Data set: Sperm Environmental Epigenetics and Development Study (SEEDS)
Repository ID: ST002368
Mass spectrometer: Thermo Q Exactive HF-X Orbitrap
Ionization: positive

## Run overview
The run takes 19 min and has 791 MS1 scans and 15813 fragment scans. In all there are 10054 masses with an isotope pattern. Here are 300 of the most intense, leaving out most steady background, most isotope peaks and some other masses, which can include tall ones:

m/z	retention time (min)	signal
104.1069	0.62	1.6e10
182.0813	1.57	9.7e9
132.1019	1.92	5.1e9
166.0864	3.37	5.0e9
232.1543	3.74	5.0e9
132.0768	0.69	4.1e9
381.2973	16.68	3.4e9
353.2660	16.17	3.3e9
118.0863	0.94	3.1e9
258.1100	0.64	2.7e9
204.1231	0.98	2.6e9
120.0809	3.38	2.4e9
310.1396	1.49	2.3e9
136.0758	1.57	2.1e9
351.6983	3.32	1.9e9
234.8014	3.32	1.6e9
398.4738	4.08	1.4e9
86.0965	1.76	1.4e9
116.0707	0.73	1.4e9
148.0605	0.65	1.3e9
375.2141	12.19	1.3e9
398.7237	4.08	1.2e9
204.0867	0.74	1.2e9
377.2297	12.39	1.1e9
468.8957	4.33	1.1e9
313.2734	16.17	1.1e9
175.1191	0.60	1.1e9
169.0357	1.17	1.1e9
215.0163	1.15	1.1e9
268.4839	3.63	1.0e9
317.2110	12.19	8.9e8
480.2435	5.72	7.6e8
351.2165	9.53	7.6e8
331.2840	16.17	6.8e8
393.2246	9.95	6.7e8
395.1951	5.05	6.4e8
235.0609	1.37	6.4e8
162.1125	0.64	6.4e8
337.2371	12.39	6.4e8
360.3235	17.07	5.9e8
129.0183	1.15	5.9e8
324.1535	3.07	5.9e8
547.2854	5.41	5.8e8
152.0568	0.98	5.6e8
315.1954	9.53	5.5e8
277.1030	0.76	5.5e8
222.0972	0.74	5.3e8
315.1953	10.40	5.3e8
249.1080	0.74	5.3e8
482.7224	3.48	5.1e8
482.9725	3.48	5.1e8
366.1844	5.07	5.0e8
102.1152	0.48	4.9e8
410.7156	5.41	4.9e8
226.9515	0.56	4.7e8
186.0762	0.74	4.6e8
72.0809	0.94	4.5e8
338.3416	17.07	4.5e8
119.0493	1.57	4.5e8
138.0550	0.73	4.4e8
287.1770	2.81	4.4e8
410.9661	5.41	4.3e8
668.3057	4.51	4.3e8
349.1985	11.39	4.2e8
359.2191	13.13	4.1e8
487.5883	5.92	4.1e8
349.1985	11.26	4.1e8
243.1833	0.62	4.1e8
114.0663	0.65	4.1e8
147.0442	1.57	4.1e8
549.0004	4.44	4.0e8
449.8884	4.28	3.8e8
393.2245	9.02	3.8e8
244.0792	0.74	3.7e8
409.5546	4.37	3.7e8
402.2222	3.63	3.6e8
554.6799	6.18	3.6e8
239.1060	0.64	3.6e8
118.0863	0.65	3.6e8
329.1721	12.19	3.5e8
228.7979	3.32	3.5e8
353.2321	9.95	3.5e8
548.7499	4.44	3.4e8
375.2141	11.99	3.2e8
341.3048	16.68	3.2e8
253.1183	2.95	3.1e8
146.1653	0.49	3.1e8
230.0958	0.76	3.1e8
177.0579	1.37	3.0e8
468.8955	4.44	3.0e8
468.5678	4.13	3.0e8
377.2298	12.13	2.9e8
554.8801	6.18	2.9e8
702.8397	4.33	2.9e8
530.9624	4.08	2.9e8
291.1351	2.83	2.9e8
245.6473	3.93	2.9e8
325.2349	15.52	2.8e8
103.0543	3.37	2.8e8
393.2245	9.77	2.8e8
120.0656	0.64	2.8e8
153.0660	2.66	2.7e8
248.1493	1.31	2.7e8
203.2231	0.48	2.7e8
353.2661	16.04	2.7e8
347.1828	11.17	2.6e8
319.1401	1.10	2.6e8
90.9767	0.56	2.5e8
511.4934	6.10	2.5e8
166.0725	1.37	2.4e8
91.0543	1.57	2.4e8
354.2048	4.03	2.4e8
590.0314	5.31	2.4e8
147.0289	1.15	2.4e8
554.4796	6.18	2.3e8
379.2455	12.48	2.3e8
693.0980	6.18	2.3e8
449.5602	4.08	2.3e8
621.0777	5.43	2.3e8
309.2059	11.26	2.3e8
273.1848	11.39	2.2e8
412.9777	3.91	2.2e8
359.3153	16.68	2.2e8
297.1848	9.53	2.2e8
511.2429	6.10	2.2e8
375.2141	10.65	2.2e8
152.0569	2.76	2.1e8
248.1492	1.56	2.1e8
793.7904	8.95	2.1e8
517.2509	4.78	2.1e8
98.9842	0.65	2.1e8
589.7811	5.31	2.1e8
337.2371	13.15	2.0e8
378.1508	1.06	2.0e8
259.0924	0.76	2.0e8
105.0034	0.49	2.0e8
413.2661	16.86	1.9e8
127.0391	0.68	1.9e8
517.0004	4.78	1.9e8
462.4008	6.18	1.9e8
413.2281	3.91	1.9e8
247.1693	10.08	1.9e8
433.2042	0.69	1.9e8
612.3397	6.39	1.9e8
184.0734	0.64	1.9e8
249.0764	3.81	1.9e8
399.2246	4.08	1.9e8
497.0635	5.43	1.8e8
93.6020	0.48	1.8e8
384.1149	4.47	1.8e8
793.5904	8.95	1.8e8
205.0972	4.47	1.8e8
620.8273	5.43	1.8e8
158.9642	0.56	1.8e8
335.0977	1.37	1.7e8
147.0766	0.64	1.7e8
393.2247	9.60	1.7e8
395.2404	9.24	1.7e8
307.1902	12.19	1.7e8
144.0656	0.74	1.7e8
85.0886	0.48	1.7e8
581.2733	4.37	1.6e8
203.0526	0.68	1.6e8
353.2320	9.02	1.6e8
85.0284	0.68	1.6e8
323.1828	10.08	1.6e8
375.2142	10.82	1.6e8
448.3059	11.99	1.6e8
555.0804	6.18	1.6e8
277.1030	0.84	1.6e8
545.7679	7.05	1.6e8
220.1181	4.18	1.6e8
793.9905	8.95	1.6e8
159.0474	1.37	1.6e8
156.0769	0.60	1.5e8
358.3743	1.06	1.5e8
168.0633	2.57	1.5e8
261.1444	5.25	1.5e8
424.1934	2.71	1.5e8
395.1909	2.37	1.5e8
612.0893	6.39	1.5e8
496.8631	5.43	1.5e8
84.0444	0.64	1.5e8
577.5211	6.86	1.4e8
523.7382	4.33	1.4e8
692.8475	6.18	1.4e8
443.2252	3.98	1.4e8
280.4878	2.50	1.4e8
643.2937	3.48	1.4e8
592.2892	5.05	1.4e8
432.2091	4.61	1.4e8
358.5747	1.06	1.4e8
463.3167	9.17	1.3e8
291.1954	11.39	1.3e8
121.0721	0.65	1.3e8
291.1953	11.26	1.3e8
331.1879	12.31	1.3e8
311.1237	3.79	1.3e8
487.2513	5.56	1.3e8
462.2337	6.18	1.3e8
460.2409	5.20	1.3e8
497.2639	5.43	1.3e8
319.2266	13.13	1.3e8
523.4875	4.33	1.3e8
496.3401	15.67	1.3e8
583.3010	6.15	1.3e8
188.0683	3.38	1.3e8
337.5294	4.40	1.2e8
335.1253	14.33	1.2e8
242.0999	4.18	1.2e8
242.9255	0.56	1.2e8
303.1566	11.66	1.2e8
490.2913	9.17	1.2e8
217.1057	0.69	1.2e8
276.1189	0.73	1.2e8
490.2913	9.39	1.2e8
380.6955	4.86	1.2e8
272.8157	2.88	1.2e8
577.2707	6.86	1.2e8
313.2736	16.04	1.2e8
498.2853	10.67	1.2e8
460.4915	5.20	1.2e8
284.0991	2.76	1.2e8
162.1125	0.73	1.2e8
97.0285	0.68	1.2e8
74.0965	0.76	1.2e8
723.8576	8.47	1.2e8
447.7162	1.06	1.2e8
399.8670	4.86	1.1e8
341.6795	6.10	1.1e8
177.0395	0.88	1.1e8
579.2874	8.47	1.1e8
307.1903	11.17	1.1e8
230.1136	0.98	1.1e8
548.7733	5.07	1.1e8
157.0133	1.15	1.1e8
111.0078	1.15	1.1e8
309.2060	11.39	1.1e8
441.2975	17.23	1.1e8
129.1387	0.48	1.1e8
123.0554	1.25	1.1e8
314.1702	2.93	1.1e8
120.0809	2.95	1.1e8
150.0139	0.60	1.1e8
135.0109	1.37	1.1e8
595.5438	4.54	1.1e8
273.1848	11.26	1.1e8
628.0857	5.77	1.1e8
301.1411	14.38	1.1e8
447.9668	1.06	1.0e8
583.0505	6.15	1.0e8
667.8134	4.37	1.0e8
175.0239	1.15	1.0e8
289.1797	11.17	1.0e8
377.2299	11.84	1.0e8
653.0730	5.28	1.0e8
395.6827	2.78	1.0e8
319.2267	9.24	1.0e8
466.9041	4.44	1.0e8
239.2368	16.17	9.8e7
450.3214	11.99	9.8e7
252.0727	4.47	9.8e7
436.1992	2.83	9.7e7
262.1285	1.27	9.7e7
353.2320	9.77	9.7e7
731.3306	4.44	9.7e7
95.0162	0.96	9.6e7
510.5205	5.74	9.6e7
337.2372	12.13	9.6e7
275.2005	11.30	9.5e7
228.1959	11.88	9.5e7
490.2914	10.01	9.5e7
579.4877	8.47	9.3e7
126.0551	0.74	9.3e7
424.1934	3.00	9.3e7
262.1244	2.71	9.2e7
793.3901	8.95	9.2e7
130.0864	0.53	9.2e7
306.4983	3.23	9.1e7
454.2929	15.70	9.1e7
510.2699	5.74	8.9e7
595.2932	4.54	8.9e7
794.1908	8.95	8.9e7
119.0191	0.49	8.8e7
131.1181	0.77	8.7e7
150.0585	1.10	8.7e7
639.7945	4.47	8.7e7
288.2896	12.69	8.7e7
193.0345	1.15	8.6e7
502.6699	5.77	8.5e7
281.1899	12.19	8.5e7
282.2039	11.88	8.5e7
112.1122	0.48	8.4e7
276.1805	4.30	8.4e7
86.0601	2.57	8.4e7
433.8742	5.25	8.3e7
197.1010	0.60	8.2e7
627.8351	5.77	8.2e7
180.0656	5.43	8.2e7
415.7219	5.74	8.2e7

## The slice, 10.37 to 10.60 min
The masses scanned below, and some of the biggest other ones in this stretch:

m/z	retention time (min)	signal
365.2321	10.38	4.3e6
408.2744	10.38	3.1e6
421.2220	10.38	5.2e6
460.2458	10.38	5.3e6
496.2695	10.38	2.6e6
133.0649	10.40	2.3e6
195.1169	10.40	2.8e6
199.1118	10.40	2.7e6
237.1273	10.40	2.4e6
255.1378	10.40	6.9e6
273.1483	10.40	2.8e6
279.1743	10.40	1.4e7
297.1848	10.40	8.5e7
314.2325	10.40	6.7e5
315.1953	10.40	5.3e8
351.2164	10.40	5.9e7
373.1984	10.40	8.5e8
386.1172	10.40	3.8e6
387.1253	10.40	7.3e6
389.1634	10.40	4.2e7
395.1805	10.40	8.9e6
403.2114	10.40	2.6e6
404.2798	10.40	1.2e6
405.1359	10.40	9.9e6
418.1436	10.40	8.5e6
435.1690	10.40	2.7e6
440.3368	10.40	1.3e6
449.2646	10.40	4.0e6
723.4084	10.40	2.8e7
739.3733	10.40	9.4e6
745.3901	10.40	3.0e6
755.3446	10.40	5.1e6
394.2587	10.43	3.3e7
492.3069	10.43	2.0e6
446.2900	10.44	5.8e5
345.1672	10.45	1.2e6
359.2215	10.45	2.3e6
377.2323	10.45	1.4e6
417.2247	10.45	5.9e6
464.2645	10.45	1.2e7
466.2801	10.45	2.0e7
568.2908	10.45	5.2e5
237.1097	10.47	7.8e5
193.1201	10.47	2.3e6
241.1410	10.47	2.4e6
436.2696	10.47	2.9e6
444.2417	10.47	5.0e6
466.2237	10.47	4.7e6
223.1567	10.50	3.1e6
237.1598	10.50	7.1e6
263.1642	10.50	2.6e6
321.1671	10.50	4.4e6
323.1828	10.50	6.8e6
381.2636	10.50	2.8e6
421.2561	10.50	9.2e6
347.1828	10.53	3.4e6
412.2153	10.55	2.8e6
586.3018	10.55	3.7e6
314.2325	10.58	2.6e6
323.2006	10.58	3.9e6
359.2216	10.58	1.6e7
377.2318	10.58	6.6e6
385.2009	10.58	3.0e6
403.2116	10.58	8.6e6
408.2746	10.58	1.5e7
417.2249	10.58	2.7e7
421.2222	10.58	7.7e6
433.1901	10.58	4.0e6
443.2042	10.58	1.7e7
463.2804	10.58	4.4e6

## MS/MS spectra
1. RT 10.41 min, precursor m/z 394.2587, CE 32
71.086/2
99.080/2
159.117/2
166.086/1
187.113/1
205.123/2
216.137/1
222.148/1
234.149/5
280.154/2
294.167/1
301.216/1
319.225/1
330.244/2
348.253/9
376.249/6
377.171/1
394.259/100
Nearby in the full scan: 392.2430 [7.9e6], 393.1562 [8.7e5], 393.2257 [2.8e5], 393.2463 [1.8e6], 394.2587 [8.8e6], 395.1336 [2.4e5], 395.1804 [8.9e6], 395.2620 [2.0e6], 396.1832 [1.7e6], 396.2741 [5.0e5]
Composition C22H36NO5+; not identified further.
Fragment ions:
- m/z 71.086 C5H11+
- m/z 99.080 C6H11O+
- m/z 159.117 C12H15+
- m/z 166.086 C9H12NO2+
- m/z 187.113 C13H15O+
- m/z 205.123 C13H17O2+ loss of C9H19NO3
- m/z 234.149 C14H20NO2+ loss of C8H16O3
- m/z 280.154 C15H22NO4+ loss of C7H14O
- m/z 301.216 C20H29O2+ loss of C2H7NO3
- m/z 330.244 C21H32NO2+ loss of CH2O2 + H2O
- m/z 348.253 C21H34NO3+ loss of CH2O2
- m/z 376.249 C22H34NO4+ loss of H2O
- m/z 394.259 C22H36NO5+ (precursor)

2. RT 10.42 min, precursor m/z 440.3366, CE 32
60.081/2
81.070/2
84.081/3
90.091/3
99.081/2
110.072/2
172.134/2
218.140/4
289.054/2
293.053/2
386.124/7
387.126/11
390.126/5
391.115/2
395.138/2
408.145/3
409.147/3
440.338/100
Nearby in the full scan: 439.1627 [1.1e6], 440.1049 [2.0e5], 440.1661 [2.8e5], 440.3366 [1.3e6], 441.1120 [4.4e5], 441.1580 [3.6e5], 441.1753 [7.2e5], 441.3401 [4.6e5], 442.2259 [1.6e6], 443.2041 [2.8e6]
Small ions: 172.134 C9H18NO2+, 99.081 C6H11O+, 90.091 C4H12NO+, 84.081 C5H10N+, 81.070 C6H9+, 60.081 C3H10N+. No formula scored well. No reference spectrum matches.

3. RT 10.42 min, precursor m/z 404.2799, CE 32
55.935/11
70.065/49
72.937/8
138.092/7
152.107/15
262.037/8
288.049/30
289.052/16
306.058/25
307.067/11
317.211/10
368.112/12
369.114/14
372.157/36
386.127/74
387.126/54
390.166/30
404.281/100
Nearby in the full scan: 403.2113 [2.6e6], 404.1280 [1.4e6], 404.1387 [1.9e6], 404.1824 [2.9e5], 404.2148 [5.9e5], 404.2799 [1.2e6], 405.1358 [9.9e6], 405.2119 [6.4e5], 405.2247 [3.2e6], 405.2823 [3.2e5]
Tentative composition C24H38NO4+. Another ion of the same compound would help confirm this. Some main peaks are unassigned, so the spectrum may be mixed. The spectrum may be mixed.

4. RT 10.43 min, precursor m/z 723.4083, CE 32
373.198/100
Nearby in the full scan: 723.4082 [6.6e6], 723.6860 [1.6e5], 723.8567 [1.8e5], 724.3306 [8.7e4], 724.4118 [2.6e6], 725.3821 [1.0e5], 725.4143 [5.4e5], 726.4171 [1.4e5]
Tentative composition C40H60NaO10+.
Fragment ions:
- m/z 373.198 C20H30NaO5+

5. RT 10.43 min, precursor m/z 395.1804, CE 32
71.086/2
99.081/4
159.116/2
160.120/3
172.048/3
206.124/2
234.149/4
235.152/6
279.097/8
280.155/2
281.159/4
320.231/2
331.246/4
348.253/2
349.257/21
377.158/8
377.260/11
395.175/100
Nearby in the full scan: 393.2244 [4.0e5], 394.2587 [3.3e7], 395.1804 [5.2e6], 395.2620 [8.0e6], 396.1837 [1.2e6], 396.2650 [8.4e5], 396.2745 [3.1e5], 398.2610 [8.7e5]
Small ions: 99.081 C6H11O+, 71.086 C5H11+. No formula scored well. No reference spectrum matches. The spectrum may be mixed.

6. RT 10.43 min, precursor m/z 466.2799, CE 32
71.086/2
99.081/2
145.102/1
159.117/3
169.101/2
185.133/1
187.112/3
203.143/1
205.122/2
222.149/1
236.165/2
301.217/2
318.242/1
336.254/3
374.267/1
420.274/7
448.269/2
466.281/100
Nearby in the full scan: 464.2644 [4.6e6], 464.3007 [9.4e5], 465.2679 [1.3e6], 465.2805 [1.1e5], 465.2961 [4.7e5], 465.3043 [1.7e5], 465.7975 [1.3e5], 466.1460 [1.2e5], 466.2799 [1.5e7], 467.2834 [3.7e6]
C25H40NO7+; most likely C25H39NO7 as [M+H]+. No structure assigned.
Fragment ions:
- m/z 71.086 C5H11+
- m/z 99.081 C6H11O+
- m/z 145.102 C11H13+
- m/z 159.117 C12H15+
- m/z 169.101 C13H13+
- m/z 185.133 C14H17+
- m/z 187.112 C13H15O+
- m/z 203.143 C14H19O+
- m/z 205.122 C13H17O2+
- m/z 222.149 C13H20NO2+
- m/z 236.165 C14H22NO2+
- m/z 301.217 C20H29O2+ loss of C5H11NO5
- m/z 318.242 C20H32NO2+ loss of C5H8O5
- m/z 336.254 C20H34NO3+ loss of C5H6O4
- m/z 420.274 C24H38NO5+ loss of CH2O2
- m/z 448.269 C25H38NO6+ loss of H2O
- m/z 466.281 C25H40NO7+ (precursor)

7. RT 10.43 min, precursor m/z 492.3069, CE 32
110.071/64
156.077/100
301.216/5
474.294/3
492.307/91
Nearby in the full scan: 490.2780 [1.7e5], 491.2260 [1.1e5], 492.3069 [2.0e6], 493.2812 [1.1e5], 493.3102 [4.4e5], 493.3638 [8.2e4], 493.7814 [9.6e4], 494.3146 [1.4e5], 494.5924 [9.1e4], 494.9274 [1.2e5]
C26H42N3O6+; most likely C26H41N3O6 as [M+H]+. No structure assigned.
Structure candidates for C26H41N3O6 [M+H]+, most likely first:
- CCCCCC(O)C=CC1C(O)CC(=O)C1CCCCCCC(=O)NC(Cc1cnc[nH]1)C(=O)O (in silico), p=0.17
- not listed, p=0.83
Fragment ions:
- m/z 110.071 C5H8N3+
- m/z 156.077 C6H10N3O2+
- m/z 301.216 C20H29O2+ loss of C6H13N3O4
- m/z 492.307 C26H42N3O6+ (precursor)

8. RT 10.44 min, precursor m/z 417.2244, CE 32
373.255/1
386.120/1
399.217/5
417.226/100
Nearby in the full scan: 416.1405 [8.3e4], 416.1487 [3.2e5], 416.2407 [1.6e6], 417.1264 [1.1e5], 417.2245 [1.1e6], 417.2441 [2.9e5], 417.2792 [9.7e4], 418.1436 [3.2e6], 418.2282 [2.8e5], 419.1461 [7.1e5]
Tentative composition C22H34NaO6+. This scan alone may not settle the call.

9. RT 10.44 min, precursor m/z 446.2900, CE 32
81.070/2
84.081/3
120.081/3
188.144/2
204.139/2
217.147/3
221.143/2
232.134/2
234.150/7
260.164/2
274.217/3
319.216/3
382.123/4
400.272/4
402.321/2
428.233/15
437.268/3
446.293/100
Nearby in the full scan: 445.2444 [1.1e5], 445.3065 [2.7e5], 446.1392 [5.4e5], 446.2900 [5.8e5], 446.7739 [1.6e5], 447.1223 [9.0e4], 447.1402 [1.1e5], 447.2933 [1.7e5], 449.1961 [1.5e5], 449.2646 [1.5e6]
Composition C26H40NO5+; not identified further. This scan alone may not settle the call. The spectrum may be mixed.
Fragment ions:
- m/z 81.070 C6H9+
- m/z 84.081 C5H10N+
- m/z 120.081 C8H10N+
- m/z 188.144 C13H18N+
- m/z 204.139 C13H18NO+
- m/z 217.147 C14H19NO+•
- m/z 232.134 C14H18NO2+
- m/z 234.150 C14H20NO2+
- m/z 274.217 C18H28NO+ loss of C8H12O4
- m/z 319.216 C19H29NO3+•
- m/z 446.293 C26H40NO5+ (precursor)

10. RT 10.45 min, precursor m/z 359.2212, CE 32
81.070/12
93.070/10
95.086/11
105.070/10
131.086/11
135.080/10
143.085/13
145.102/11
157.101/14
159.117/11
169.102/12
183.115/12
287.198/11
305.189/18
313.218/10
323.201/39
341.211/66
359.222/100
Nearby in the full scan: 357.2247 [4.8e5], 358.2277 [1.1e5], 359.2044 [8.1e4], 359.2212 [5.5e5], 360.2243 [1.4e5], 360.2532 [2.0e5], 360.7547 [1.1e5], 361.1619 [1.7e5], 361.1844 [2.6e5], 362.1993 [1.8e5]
Tentatively 17-hydroxy-E4-neuroprostane, CCC=CCC(O)C=CC1C(O)CC(=O)C1CC=CCC=CCCC(=O)O or a related isomer (C22H32O5, [M+H-H2O]+).
Fragment ions:
- m/z 81.070 C6H9+
- m/z 93.070 C7H9+
- m/z 95.086 C7H11+
- m/z 105.070 C8H9+
- m/z 131.086 C10H11+
- m/z 135.080 C9H11O+
- m/z 143.085 C11H11+
- m/z 145.102 C11H13+
- m/z 157.101 C12H13+
- m/z 159.117 C12H15+
- m/z 169.102 C13H13+ loss of C9H18O4
- m/z 323.201 C22H27O2+ loss of 2 H2O
- m/z 341.211 C22H29O3+ loss of H2O
- m/z 359.222 C22H31O4+ (precursor)

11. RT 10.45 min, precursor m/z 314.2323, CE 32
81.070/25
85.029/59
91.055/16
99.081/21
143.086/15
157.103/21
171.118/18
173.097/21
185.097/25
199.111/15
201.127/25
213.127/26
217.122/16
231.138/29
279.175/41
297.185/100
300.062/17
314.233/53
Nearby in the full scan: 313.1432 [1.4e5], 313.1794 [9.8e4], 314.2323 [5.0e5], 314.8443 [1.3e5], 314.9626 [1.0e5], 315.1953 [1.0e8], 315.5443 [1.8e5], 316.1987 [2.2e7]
Composition C17H32NO4+; not identified further. This scan alone may not settle the call.

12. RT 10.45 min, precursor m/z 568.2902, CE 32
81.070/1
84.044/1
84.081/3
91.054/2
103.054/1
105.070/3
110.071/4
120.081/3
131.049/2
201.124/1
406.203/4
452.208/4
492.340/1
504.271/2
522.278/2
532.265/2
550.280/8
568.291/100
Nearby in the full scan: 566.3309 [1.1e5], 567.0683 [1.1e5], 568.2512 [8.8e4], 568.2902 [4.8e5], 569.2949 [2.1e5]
Tentative composition C32H42NO8+.
Structure candidates for C32H41NO8 [M+H]+, most likely first:
- CC1CC(C)C2C3Oc4ccc(cc4)CC4(O)CC5(CC(O)OOC6(C)C(C5=O)C3C(C2(C)C1)C1(C)OC61)C(=O)N4, p=0.18
- CC1CC(C)C2C3Oc4ccc(cc4)CC4(O)CC5(CC(O)OC6(C)C(C5=O)C3C(C2(C)C1)C1(C)OC61)C(=O)N4O, p=0.07
- not listed, p=0.75
Fragment ions:
- m/z 81.070 C6H9+
- m/z 84.044 C4H6NO+
- m/z 84.081 C5H10N+
- m/z 91.054 C7H7+
- m/z 103.054 C8H7+
- m/z 105.070 C8H9+
- m/z 120.081 C8H10N+
- m/z 131.049 C9H7O+
- m/z 452.208 C26H30NO6+ loss of C6H12O2
- m/z 504.271 C28H40O8+•
- m/z 550.280 C32H40NO7+ loss of H2O
- m/z 568.291 C32H42NO8+ (precursor)

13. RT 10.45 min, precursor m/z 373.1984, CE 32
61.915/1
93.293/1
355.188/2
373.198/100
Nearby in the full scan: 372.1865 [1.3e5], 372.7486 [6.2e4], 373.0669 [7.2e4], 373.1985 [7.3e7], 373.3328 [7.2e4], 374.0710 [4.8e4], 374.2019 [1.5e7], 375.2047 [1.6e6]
Composition C20H30NaO5+; not identified further. Possibly formed in the source.

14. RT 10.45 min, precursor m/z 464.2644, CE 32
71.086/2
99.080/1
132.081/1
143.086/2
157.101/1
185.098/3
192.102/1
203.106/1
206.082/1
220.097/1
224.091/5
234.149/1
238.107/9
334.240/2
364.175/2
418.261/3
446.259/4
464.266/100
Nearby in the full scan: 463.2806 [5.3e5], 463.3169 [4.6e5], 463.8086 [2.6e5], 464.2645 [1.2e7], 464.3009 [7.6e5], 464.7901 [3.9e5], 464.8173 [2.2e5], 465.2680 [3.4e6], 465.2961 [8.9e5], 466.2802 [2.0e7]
Tentative composition C25H38NO7+.
Fragment ions:
- m/z 71.086 C5H11+
- m/z 99.080 C6H11O+
- m/z 132.081 C9H10N+
- m/z 143.086 C11H11+
- m/z 157.101 C12H13+
- m/z 192.102 C11H14NO2+
- m/z 203.106 C13H15O2+
- m/z 206.082 C11H12NO3+
- m/z 220.097 C12H14NO3+
- m/z 224.091 C11H14NO4+
- m/z 234.149 C14H20NO2+
- m/z 238.107 C12H16NO4+
- m/z 364.175 C19H26NO6+ loss of C6H12O
- m/z 464.266 C25H38NO7+ (precursor)

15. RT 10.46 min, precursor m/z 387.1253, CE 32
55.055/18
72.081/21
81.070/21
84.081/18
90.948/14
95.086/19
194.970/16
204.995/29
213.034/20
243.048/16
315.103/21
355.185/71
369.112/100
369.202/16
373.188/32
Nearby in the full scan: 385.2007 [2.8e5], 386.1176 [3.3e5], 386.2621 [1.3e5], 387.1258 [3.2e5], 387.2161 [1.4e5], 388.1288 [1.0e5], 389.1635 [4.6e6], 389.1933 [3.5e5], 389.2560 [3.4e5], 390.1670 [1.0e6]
Small ions: 95.086 C7H11+, 84.081 C5H10N+, 81.070 C6H9+, 72.081 C4H10N+, 55.055 C4H7+. No formula scored well. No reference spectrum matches.

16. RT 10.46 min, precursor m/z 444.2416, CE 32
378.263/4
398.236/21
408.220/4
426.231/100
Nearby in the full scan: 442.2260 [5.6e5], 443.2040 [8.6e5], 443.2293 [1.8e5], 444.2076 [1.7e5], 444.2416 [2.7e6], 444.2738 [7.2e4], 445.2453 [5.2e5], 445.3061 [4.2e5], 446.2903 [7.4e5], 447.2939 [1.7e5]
Composition C22H38NO6S+; not identified further.
Fragment ions:
- m/z 398.236 C21H36NO4S+ loss of CH2O2
- m/z 408.220 C22H34NO4S+ loss of 2 H2O
- m/z 426.231 C22H36NO5S+ loss of H2O

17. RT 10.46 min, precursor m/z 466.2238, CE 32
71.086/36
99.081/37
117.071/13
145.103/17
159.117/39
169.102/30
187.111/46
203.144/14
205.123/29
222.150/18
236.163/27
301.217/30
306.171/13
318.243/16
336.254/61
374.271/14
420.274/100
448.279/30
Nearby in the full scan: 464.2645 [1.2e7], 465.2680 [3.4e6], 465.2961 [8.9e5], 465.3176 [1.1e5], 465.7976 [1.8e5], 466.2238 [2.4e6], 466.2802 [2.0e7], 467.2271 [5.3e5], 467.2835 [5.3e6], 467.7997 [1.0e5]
Composition C22H37NNaO6S+; not identified further. Another ion of the same compound would help confirm this. The spectrum may be mixed.
Fragment ions:
- m/z 71.086 C5H11+
- m/z 99.081 C6H11O+
- m/z 117.071 C9H9+
- m/z 159.117 C12H15+
- m/z 187.111 C13H15O+
- m/z 205.123 C13H17O2+
- m/z 236.163 C12H23NNaO2+
- m/z 301.217 C20H29O2+
- m/z 306.171 C17H24NO4+
- m/z 318.243 C20H32NO2+ loss of C2H5NaO4S
- m/z 336.254 C20H34NO3+ loss of C2H3NaO3S

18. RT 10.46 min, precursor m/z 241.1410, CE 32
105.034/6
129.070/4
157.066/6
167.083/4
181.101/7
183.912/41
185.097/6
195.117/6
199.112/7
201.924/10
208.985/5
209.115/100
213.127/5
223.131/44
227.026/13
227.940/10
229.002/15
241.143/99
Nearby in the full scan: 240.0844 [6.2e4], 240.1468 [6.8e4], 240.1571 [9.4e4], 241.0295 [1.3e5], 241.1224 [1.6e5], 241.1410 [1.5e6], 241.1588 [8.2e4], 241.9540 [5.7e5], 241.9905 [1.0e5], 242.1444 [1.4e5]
Mass differences fit H2O to 223.131, CH4O to 209.115. No formula scored well. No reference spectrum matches.

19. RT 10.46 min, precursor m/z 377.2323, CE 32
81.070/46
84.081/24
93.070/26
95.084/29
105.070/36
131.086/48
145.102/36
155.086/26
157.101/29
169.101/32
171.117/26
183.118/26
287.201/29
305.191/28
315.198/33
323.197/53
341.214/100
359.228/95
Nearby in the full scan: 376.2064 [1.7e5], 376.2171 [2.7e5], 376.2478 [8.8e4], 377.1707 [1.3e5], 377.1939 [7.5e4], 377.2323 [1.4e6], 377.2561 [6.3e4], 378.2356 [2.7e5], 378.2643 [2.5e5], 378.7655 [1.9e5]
Comes out with scan 10, and the two masses fit one molecule, C22H32O5, as [M+H-H2O]+ there and [M+H]+ here. Without that clue: Small ions: 171.117 C13H15+, 169.101 C13H13+, 157.101 C12H13+, 155.086 C12H11+, 131.086 C10H11+, 105.070 C8H9+, 93.070 C7H9+, 84.081 C5H10N+, 81.070 C6H9+. No formula scored well. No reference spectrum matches.

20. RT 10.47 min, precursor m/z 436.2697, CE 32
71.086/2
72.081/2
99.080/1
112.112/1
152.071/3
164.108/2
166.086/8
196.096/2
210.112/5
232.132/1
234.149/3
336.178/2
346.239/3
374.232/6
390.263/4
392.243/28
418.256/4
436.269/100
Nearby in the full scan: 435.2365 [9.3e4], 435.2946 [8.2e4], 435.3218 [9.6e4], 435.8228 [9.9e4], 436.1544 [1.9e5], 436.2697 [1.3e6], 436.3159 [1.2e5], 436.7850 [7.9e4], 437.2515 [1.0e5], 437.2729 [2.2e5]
Composition C24H38NO6+; not identified further.
Fragment ions:
- m/z 71.086 C5H11+
- m/z 72.081 C4H10N+
- m/z 99.080 C6H11O+
- m/z 112.112 C7H14N+
- m/z 152.071 C8H10NO2+
- m/z 164.108 C10H14NO+
- m/z 166.086 C9H12NO2+
- m/z 196.096 C10H14NO3+
- m/z 210.112 C11H16NO3+
- m/z 234.149 C14H20NO2+
- m/z 346.239 C21H32NO3+ loss of C3H6O3
- m/z 374.232 C22H32NO4+ loss of C2H6O2
- m/z 392.243 C22H34NO5+ loss of C2H4O
- m/z 436.269 C24H38NO6+ (precursor)

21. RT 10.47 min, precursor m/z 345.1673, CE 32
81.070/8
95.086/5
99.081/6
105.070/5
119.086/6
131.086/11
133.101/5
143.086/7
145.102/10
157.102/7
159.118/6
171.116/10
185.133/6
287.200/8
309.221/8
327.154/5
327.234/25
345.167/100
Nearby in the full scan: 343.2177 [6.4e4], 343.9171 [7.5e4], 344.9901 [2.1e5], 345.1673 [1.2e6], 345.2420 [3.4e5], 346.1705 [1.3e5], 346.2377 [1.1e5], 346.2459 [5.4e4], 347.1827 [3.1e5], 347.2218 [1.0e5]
Small ions: 171.116 C13H15+, 159.118 C12H15+, 143.086 C11H11+, 133.101 C10H13+, 131.086 C10H11+, 119.086 C9H11+, 105.070 C8H9+, 99.081 C6H11O+, 95.086 C7H11+, 81.070 C6H9+. No formula scored well. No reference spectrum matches.

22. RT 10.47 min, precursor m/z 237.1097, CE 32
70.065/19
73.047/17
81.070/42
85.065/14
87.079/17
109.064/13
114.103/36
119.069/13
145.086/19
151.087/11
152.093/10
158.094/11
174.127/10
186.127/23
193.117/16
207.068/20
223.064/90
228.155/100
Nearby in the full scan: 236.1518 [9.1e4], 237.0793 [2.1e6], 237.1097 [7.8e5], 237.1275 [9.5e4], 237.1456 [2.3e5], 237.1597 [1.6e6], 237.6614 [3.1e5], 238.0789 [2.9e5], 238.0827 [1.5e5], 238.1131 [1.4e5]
Reads as metal adduct ion. The spectrum may be mixed.

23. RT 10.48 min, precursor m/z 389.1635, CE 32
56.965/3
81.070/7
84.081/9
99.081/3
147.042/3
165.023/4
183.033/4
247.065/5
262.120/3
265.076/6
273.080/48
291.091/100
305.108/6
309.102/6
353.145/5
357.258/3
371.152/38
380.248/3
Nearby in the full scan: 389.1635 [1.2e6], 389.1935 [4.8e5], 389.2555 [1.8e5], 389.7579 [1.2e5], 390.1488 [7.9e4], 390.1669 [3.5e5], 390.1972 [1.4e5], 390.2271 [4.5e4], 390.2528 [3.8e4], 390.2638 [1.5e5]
Reads as metal adduct ion.

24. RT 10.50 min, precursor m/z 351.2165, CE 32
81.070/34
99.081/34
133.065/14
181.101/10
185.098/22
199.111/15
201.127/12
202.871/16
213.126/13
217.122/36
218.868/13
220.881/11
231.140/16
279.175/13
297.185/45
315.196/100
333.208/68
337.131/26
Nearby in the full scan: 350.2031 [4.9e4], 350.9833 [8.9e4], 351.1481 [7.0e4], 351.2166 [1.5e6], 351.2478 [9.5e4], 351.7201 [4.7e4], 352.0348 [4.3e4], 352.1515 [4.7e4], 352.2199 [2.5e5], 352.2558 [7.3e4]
Elutes with scan 13, and the two masses fit one molecule, C20H30O5, as [M+Na]+ there and [M+H]+ here. That would make the ion C20H31O5+.
Structure candidates for C20H30O5 [M+H]+, most likely first:
- 19-hydroxy-PGB2, CC(O)CCCC(O)C=CC1=C(CC=CCCCC(=O)O)C(=O)CC1, p=0.12
- not listed, p=0.88
Fragment ions:
- m/z 81.070 C6H9+
- m/z 99.081 C6H11O+
- m/z 133.065 C9H9O+
- m/z 181.101 C14H13+
- m/z 201.127 C14H17O+ loss of C6H14O4
- m/z 217.122 C14H17O2+ loss of C6H14O3
- m/z 279.175 C20H23O+
- m/z 297.185 C20H25O2+ loss of 3 H2O
- m/z 315.196 C20H27O3+ loss of 2 H2O

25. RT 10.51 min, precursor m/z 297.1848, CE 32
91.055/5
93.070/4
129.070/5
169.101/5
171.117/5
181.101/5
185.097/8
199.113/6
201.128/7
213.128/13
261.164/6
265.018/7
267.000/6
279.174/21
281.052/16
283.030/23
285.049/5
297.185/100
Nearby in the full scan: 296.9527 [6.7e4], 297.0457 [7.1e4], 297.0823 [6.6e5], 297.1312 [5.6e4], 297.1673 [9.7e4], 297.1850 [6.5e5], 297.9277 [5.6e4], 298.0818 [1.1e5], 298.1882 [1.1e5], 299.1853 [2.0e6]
Elutes with scan 24, which has this ion among its fragments, so it may be a piece formed before the scan. Going by this scan only: Composition C20H25O2+; not identified further. The spectrum may be mixed.
Fragment ions:
- m/z 91.055 C7H7+
- m/z 93.070 C7H9+
- m/z 129.070 C10H9+ loss of C10H16O2
- m/z 169.101 C13H13+ loss of C7H12O2
- m/z 171.117 C13H15+ loss of C7H10O2
- m/z 181.101 C14H13+ loss of C6H12O2
- m/z 185.097 C13H13O+ loss of C7H12O
- m/z 201.128 C14H17O+ loss of C6H8O
- m/z 213.128 C15H17O+ loss of C5H8O
- m/z 261.164 C20H21+ loss of 2 H2O
- m/z 279.174 C20H23O+ loss of H2O
- m/z 297.185 C20H25O2+ (precursor)

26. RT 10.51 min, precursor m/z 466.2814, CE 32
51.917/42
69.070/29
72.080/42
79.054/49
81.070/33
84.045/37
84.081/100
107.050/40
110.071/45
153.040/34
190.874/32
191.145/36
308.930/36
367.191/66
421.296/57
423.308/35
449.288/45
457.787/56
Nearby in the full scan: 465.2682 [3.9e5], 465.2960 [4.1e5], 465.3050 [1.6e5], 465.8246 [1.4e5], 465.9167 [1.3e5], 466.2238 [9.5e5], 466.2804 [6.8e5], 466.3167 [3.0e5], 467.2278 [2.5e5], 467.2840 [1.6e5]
C25H40NO7+; most likely C25H39NO7 as [M+H]+. No structure assigned. This scan alone may not settle the call. The spectrum may be mixed.
Fragment ions:
- m/z 69.070 C5H9+
- m/z 72.080 C4H10N+
- m/z 79.054 C6H7+
- m/z 81.070 C6H9+
- m/z 84.045 C4H6NO+
- m/z 84.081 C5H10N+
- m/z 107.050 C7H7O+
- m/z 153.040 C4H9O6+
- m/z 367.191 C23H27O4+

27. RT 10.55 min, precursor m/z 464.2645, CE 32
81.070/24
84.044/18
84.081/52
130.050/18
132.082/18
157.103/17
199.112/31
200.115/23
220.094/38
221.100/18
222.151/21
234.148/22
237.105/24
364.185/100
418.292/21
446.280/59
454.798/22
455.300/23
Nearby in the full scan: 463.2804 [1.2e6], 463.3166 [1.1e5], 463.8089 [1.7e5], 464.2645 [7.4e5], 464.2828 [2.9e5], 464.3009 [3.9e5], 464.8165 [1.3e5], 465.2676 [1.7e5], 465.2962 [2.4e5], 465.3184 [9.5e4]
Tentative composition C25H38NO7+. This scan alone may not settle the call. The spectrum may be mixed.

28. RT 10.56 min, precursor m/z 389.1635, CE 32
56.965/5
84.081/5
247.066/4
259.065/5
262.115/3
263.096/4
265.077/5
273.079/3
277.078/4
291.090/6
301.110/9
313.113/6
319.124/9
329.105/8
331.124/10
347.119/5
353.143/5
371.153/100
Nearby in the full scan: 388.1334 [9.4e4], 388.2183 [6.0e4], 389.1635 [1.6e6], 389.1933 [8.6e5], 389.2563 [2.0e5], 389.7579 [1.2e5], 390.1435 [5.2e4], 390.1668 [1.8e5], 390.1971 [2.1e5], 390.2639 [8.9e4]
Reads as metal adduct ion.

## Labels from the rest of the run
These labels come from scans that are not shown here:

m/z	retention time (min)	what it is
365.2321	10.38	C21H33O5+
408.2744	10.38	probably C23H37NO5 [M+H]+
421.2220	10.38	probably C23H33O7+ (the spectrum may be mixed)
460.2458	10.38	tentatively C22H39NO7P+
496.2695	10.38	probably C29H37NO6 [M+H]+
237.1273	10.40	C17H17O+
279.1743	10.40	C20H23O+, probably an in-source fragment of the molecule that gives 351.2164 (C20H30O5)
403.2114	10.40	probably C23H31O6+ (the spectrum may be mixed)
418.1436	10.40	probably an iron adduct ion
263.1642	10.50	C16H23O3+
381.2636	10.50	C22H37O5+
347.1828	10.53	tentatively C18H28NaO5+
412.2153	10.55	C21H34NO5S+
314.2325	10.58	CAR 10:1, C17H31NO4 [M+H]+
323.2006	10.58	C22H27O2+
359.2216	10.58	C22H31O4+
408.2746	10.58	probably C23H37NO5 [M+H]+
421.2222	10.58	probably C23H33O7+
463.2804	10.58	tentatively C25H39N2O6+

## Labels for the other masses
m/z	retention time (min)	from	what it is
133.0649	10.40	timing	probably an in-source fragment of the molecule that gives 351.2164 (C20H30O5)
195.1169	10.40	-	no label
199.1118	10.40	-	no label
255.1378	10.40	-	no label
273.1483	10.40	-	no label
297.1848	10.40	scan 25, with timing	C20H25O2+, probably an in-source fragment of the molecule that gives 351.2164 (C20H30O5)
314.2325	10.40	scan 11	probably C17H32NO4+
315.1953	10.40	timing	probably [M+H-2H2O]+ of the molecule that gives 351.2164 (C20H30O5)
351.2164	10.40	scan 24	probably C20H30O5 [M+H]+
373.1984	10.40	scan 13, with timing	probably [M+Na]+ of the molecule that gives 351.2164 (C20H30O5)
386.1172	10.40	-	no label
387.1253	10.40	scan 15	no label
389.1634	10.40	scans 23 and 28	probably a metal adduct ion
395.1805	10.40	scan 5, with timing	probably [M+2Na-H]+ of the molecule that gives 351.2164 (C20H30O5)
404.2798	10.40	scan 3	tentatively C24H38NO4+ (the spectrum may be mixed)
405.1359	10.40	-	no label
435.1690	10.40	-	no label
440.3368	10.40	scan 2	no label
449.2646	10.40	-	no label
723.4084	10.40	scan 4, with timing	probably [2M+Na]+ of the molecule that gives 351.2164 (C20H30O5)
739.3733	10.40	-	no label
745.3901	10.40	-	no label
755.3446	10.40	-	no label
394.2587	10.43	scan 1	C22H36NO5+
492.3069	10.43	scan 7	probably C26H41N3O6 [M+H]+
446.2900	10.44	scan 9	probably C26H40NO5+ (the spectrum may be mixed)
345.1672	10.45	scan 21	no label
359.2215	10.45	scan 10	tentatively 17-hydroxy-E4-neuroprostane or an isomer, C22H32O5 [M+H-H2O]+
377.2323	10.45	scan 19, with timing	probably [M+H]+ of the molecule that gives 359.2215 (tentatively 17-hydroxy-E4-neuroprostane or an isomer)
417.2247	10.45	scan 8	tentatively C22H34NaO6+
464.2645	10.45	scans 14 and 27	tentatively C25H38NO7+
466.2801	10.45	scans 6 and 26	probably C25H39NO7 [M+H]+
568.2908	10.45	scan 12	tentatively C32H42NO8+
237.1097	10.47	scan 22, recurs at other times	probably a metal adduct ion (perhaps background, or a peak's tail)
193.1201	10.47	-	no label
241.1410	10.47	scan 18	no label
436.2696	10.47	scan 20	C24H38NO6+
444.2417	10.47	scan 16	C22H38NO6S+
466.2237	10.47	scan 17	probably C22H37NNaO6S+ (the spectrum may be mixed)
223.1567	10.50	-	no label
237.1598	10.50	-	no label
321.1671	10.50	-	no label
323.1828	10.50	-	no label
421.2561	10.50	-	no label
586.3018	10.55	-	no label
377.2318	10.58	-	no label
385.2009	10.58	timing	probably [M+H-2H2O]+ of the molecule that gives 421.2222 (C23H32O7)
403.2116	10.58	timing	probably [M+H-H2O]+ of the molecule that gives 421.2222 (C23H32O7)
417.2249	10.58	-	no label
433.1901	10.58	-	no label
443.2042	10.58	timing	probably [M+Na]+ of the molecule that gives 421.2222 (C23H32O7)

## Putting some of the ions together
- At 10.40 min, 8 masses probably come from one molecule, C20H30O5: 351.2164 [M+H]+, 373.1984 [M+Na]+, 315.1953 [M+H-2H2O]+, 395.1805 [M+2Na-H]+, 723.4084 [2M+Na]+, 133.0649 fragment, 279.1743 fragment and 297.1848 fragment.
- At 10.45 min, 2 masses probably come from one molecule, tentatively 17-hydroxy-E4-neuroprostane or an isomer (C22H32O5): 359.2215 [M+H-H2O]+ and 377.2323 [M+H]+.
- At 10.58 min, 4 masses probably come from one molecule, C23H32O7: 421.2222 [M+H]+, 443.2042 [M+Na]+, 403.2116 [M+H-H2O]+ and 385.2009 [M+H-2H2O]+.